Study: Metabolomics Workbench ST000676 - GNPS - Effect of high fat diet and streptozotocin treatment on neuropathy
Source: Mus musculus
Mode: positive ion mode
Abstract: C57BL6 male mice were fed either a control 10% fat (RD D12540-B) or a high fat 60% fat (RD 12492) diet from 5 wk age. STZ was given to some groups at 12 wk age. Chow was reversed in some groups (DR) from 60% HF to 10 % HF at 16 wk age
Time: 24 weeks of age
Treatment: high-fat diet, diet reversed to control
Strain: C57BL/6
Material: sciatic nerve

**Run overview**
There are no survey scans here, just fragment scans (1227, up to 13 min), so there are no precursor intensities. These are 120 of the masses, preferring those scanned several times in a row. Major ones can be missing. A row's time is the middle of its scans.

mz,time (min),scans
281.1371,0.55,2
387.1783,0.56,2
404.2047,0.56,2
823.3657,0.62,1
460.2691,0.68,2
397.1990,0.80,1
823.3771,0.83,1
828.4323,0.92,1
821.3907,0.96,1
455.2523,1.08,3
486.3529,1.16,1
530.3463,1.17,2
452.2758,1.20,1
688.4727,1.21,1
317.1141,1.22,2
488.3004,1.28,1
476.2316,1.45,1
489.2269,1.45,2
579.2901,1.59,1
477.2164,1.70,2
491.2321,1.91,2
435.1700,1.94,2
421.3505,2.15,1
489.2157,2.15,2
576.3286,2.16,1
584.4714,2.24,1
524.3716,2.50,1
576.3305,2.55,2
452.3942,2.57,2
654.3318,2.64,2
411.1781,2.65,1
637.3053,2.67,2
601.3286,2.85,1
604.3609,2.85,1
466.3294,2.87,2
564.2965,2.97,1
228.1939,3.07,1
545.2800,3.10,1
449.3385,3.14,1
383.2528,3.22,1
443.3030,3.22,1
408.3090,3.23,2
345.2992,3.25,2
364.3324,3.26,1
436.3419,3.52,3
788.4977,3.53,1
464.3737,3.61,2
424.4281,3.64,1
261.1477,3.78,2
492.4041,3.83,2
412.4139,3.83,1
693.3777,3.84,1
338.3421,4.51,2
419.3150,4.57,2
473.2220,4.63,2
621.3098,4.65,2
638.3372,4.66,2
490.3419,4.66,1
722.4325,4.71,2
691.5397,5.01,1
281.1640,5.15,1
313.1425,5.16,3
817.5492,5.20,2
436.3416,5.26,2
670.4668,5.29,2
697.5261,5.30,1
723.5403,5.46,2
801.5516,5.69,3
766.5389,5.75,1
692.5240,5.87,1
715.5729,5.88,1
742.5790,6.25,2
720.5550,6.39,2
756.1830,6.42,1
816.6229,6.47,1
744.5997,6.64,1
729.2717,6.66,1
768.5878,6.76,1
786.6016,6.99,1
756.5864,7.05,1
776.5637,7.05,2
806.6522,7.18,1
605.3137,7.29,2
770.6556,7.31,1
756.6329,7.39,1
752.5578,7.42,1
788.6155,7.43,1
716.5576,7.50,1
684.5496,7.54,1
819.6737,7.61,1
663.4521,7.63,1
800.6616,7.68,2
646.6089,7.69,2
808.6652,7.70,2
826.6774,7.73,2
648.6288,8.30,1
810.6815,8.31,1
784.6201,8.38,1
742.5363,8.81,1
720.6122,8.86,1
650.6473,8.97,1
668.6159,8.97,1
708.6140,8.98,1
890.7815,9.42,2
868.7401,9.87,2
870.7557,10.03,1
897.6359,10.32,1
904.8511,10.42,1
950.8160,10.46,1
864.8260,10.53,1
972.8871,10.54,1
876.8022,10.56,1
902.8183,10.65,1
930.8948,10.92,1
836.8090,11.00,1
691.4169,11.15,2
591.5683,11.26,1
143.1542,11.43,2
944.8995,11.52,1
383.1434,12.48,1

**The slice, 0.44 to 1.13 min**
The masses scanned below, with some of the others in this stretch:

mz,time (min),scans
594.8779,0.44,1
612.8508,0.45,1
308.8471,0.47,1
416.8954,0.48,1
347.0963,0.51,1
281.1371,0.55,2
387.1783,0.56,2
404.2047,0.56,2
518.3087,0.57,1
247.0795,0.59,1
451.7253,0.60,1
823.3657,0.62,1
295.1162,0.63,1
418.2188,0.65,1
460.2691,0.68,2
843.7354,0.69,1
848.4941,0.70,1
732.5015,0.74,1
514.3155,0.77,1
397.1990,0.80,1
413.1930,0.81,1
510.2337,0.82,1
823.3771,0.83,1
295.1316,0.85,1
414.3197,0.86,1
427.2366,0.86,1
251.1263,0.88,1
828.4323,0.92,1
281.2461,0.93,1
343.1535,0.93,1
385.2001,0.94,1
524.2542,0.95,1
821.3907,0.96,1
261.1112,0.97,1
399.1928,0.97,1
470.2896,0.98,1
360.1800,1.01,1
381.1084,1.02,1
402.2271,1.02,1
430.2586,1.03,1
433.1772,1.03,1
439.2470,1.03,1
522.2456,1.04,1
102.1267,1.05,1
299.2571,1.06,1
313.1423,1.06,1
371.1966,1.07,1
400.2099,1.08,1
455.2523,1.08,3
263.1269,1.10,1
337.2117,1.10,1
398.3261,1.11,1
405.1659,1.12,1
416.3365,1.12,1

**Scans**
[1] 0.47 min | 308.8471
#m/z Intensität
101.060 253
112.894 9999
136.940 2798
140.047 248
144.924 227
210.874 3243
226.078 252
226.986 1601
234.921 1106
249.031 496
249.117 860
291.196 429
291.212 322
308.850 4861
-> Reads as inorganic or metal-containing ion. (p = 0.80)

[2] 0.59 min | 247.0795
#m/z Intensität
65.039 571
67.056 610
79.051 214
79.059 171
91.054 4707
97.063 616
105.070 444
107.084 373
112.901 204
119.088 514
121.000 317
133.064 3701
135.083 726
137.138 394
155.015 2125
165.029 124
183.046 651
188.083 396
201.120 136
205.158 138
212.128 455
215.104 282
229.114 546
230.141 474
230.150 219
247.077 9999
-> Tentative composition C14H15O2S+. (p = 0.77).
Possible structures for C14H14O2S [M+H]+ (probability):
1-methyl-4-(4-methylphenyl)sulfonylbenzene, Cc1ccc(S(=O)(=O)c2ccc(C)cc2)cc1: 0.38
something else: 0.62
Annotated peaks:
65.039 = C5H5+
91.054 = C7H7+
105.070 = C8H9+
107.084 = C8H11+
133.064 = C9H9O+
155.015 = C7H7O2S+ loss of C7H8
183.046 = C9H11O2S+ loss of C5H4
215.104 = C14H15O2+ loss of S
247.077 = precursor

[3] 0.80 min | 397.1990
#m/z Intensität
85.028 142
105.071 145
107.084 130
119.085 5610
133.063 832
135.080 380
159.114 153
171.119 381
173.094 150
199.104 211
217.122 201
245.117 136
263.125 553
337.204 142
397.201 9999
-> Ion formula C24H29O5+; adduct and structure open. (p = 0.96).
Possible structures for C24H30O6 [M+H-H2O]+ (probability):
Dimethyldibenzylidene sorbitol, Cc1ccc(C2OC3COC(c4ccc(C)c(C)c4)OC3C(C(O)CO)O2)cc1C: 0.21
Cc1ccc(C)c(C2OC3COC(c4cc(C)ccc4C)OC3C(C(O)CO)O2)c1: 0.07
something else: 0.72
Annotated peaks:
119.085 = C9H11+
135.080 = C9H11O+
263.125 = C15H19O4+
397.201 = precursor

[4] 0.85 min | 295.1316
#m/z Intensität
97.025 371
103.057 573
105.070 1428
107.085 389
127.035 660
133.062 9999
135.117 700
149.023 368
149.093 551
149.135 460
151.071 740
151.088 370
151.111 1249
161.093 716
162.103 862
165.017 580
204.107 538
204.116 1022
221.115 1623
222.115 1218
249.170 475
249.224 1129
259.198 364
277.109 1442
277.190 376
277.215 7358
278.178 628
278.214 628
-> Tentative composition C19H19O3+. This spectrum alone may not be enough to confirm it.

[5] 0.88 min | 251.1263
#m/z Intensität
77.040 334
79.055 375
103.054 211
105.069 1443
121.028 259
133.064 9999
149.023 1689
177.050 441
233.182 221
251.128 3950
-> Likely formula C14H18O4 ([M+H]+, ion C14H19O4+). (p = 0.81).
Annotated peaks:
105.069 = C8H9+
133.064 = C9H9O+
149.023 = C8H5O3+
251.128 = precursor

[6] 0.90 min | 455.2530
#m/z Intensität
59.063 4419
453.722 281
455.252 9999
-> Tentative composition C26H35N2O5+. This ion alone may not settle the call.

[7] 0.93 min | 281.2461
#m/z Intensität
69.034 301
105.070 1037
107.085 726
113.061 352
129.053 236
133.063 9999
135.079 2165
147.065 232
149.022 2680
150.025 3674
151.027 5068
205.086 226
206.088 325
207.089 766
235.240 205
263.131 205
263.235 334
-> By mass alone: 107.085 C8H11+.

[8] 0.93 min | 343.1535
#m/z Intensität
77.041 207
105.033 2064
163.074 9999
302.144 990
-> Tentatively Di(propylene glycol) dibenzoate, CC(COCC(C)OC(=O)c1ccccc1)OC(=O)c1ccccc1 (C20H22O5, [M+H]+). (p = 0.69). Likely class: Benzene and substituted derivatives.
Possible structures for C20H22O5 [M+H]+ (probability):
Di(propylene glycol) dibenzoate, CC(COCC(C)OC(=O)c1ccccc1)OC(=O)c1ccccc1: 0.69
2-(2-benzoyloxypropoxy)propyl benzoate, CC(COC(=O)c1ccccc1)OCC(C)OC(=O)c1ccccc1: 0.09
3-(3-benzoyloxypropoxy)propyl benzoate, O=C(OCCCOCCCOC(=O)c1ccccc1)c1ccccc1: 0.08
2-(1-benzoyloxypropan-2-yloxy)propyl benzoate, CC(COC(=O)c1ccccc1)OC(C)COC(=O)c1ccccc1: 0.08
something else: 0.06
Annotated peaks:
105.033 = C7H5O+
163.074 = C10H11O2+

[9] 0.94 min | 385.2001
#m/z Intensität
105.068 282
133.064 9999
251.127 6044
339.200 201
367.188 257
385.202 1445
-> Likely formula C23H28O5 ([M+H]+, ion C23H29O5+). (p = 0.86).
Annotated peaks:
133.064 = C9H9O+
251.127 = C14H19O4+
385.202 = precursor

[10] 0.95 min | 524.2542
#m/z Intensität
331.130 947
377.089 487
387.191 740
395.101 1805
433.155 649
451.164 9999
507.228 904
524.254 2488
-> No confident match or formula.

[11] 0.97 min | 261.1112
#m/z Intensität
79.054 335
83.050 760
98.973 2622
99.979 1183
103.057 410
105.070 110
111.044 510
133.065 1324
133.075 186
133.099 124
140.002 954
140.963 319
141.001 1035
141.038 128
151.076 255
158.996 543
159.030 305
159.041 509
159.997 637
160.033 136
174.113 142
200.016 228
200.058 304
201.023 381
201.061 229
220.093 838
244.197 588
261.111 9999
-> Ion formula C15H17O4+; adduct and structure open. This scan alone may not settle the call.

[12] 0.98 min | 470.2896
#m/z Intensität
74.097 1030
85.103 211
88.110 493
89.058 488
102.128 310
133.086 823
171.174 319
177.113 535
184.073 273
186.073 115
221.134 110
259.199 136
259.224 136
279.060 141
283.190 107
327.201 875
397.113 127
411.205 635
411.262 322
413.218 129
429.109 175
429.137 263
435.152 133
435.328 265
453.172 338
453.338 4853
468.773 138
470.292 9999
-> By mass alone: 133.086 C6H13O3+, 102.128 C6H16N+, 74.097 C4H12N+. Often a marker: 133.086 (polyethylene glycol unit); isomers are possible.

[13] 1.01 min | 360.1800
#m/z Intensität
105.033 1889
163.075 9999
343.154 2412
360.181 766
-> Elutes with scan 8, and together they fit one molecule, C20H22O5, as [M+H]+ there and [M+NH4]+ here. Tentatively Di(propylene glycol) dibenzoate, CC(COCC(C)OC(=O)c1ccccc1)OC(=O)c1ccccc1 or a related isomer (C20H22O5, [M+NH4]+). (p = 0.58).
Possible structures for C20H22O5 [M+NH4]+ (probability):
Di(propylene glycol) dibenzoate, CC(COCC(C)OC(=O)c1ccccc1)OC(=O)c1ccccc1: 0.40
3-(3-benzoyloxypropoxy)propyl benzoate, O=C(OCCCOCCCOC(=O)c1ccccc1)c1ccccc1: 0.08
2-(2-benzoyloxypropoxy)propyl benzoate, CC(COC(=O)c1ccccc1)OCC(C)OC(=O)c1ccccc1: 0.04
2-(1-benzoyloxypropan-2-yloxy)propyl benzoate, CC(COC(=O)c1ccccc1)OC(C)COC(=O)c1ccccc1: 0.03
something else: 0.45
Annotated peaks:
105.033 = C7H5O+
163.075 = C10H11O2+
343.154 = C20H23O5+ loss of NH3
360.181 = precursor

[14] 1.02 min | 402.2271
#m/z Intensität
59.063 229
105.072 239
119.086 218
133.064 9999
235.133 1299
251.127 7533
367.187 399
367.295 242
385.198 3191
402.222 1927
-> Tentative composition C23H32NO5+. (p = 0.67).
Annotated peaks:
133.064 = C9H9O+
235.133 = C14H19O3+
251.127 = C14H19O4+
385.198 = C23H29O5+ loss of NH3
402.222 = precursor

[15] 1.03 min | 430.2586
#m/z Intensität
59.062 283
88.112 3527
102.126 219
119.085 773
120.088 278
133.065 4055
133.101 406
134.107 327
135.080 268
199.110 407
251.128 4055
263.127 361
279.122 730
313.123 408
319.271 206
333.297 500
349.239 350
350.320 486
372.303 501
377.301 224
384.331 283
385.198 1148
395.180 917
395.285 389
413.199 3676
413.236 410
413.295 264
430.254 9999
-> Neutral losses: C2H7N to 385.198. By mass alone: 133.101 C10H13+, 119.085 C9H11+, 102.126 C6H16N+, 88.112 C5H14N+.

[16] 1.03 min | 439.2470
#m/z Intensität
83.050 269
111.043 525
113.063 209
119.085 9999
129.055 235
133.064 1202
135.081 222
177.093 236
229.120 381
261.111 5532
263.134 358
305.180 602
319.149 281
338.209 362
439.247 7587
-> Tentative composition C27H35O5+. (p = 0.57).
Annotated peaks:
111.043 = C6H7O2+
119.085 = C9H11+
133.064 = C9H9O+
261.111 = C15H17O4+
439.247 = precursor

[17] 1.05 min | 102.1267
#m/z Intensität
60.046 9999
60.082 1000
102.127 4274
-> Tentative composition C6H16N+.

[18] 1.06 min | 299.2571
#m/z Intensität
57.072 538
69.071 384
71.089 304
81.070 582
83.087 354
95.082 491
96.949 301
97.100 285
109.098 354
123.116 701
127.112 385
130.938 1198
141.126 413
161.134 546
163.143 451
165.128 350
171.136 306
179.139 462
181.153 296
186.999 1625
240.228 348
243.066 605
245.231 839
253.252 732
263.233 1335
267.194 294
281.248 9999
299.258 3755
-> Likely formula C18H34O3 ([M+H]+, ion C18H35O3+). This scan alone may not settle the call. (p = 0.77).
Possible structures for C18H34O3 [M+H]+ (probability):
10-Oxooctadecanoic acid, CCCCCCCCC(=O)CCCCCCCCC(=O)O: 0.12
12-Oxooctadecanoic acid, CCCCCCC(=O)CCCCCCCCCCC(=O)O: 0.06
4-Oxooctadecanoic acid, CCCCCCCCCCCCCCC(=O)CCC(=O)O: 0.03
something else: 0.79
Annotated peaks:
81.070 = C6H9+
123.116 = C9H15+
141.126 = C9H17O+
253.252 = C17H33O+ loss of CH2O2
281.248 = C18H33O2+ loss of H2O
299.258 = precursor

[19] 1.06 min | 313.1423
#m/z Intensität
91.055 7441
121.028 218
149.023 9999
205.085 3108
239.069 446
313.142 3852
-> Likely Benzyl butyl phthalate, CCCCOC(=O)c1ccccc1C(=O)OCc1ccccc1 or a close isomer (C19H20O4, [M+H]+). (p = 0.72). Likely class: Benzene and substituted derivatives.
Annotated peaks:
91.055 = C7H7+
149.023 = C8H5O3+
205.085 = C12H13O3+
239.069 = C15H11O3+ loss of C4H10O
313.142 = precursor

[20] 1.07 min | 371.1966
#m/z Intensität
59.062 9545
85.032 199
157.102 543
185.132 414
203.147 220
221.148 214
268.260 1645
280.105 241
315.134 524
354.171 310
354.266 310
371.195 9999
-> Tentative composition C21H27N2O4+. This ion alone may not settle the call.

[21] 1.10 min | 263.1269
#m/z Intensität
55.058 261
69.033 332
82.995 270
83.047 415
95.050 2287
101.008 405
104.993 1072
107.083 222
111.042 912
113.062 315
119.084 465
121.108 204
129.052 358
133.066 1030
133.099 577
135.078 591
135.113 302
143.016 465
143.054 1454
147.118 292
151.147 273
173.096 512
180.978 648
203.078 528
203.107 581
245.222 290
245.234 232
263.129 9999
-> Ion formula C15H19O4+; adduct and structure open. This scan alone may not settle the call.

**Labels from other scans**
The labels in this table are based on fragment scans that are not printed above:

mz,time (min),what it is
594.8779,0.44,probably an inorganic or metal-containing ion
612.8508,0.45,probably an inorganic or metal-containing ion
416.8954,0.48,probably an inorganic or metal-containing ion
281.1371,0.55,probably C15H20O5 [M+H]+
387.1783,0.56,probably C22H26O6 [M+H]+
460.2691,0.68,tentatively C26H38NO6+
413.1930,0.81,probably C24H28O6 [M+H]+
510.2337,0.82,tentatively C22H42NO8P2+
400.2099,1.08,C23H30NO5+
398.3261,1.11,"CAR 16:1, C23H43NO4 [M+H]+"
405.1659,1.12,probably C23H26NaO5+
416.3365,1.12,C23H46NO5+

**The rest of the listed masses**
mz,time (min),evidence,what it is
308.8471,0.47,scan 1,probably an inorganic or metal-containing ion
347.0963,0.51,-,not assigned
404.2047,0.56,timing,probably [M+NH4]+ of the molecule that gives 387.1783 (C22H26O6)
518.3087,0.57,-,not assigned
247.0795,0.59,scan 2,tentatively C14H15O2S+
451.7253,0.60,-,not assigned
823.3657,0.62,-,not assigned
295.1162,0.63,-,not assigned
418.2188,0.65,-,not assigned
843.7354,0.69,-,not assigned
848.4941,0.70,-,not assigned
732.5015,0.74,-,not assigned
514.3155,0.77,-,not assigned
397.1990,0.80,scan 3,C24H29O5+
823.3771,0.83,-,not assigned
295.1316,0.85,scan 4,tentatively C19H19O3+
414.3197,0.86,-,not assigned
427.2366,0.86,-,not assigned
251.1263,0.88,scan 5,probably C14H18O4 [M+H]+
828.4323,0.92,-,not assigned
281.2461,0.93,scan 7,not assigned
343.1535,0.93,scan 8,"tentatively Di(propylene glycol) dibenzoate, C20H22O5 [M+H]+, usually a lab contaminant"
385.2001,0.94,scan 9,probably C23H28O5 [M+H]+
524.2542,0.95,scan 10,not assigned
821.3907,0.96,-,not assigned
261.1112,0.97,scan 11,probably C15H17O4+
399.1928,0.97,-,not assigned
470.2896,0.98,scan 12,not assigned
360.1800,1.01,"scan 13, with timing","probably [M+NH4]+ of the molecule that gives 343.1535 (tentatively Di(propylene glycol) dibenzoate), usually a lab contaminant"
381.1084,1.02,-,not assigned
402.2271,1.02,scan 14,tentatively C23H32NO5+
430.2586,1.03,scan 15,not assigned
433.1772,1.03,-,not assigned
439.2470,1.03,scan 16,tentatively C27H35O5+
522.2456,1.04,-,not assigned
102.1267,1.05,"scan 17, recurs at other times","tentatively C6H16N+ (perhaps background, or a peak's tail)"
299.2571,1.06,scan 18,probably C18H34O3 [M+H]+
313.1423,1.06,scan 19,"likely Benzyl butyl phthalate or an isomer, C19H20O4 [M+H]+, usually a lab contaminant"
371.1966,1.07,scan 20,tentatively C21H27N2O4+
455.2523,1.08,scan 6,tentatively C26H35N2O5+
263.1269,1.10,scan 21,probably C15H19O4+
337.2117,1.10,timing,probably [M+K]+ of the molecule that gives 299.2571 (C18H34O3)

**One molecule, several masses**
- At 0.56 min, 2 masses probably come from one molecule, C22H26O6: 387.1783 [M+H]+ and 404.2047 [M+NH4]+.
- At 0.93 min, 2 masses probably come from one molecule, tentatively Di(propylene glycol) dibenzoate (C20H22O5), usually a lab contaminant: 343.1535 [M+H]+ and 360.1800 [M+NH4]+.
- At 1.06 min, 2 masses probably come from one molecule, C18H34O3: 299.2571 [M+H]+ and 337.2117 [M+K]+.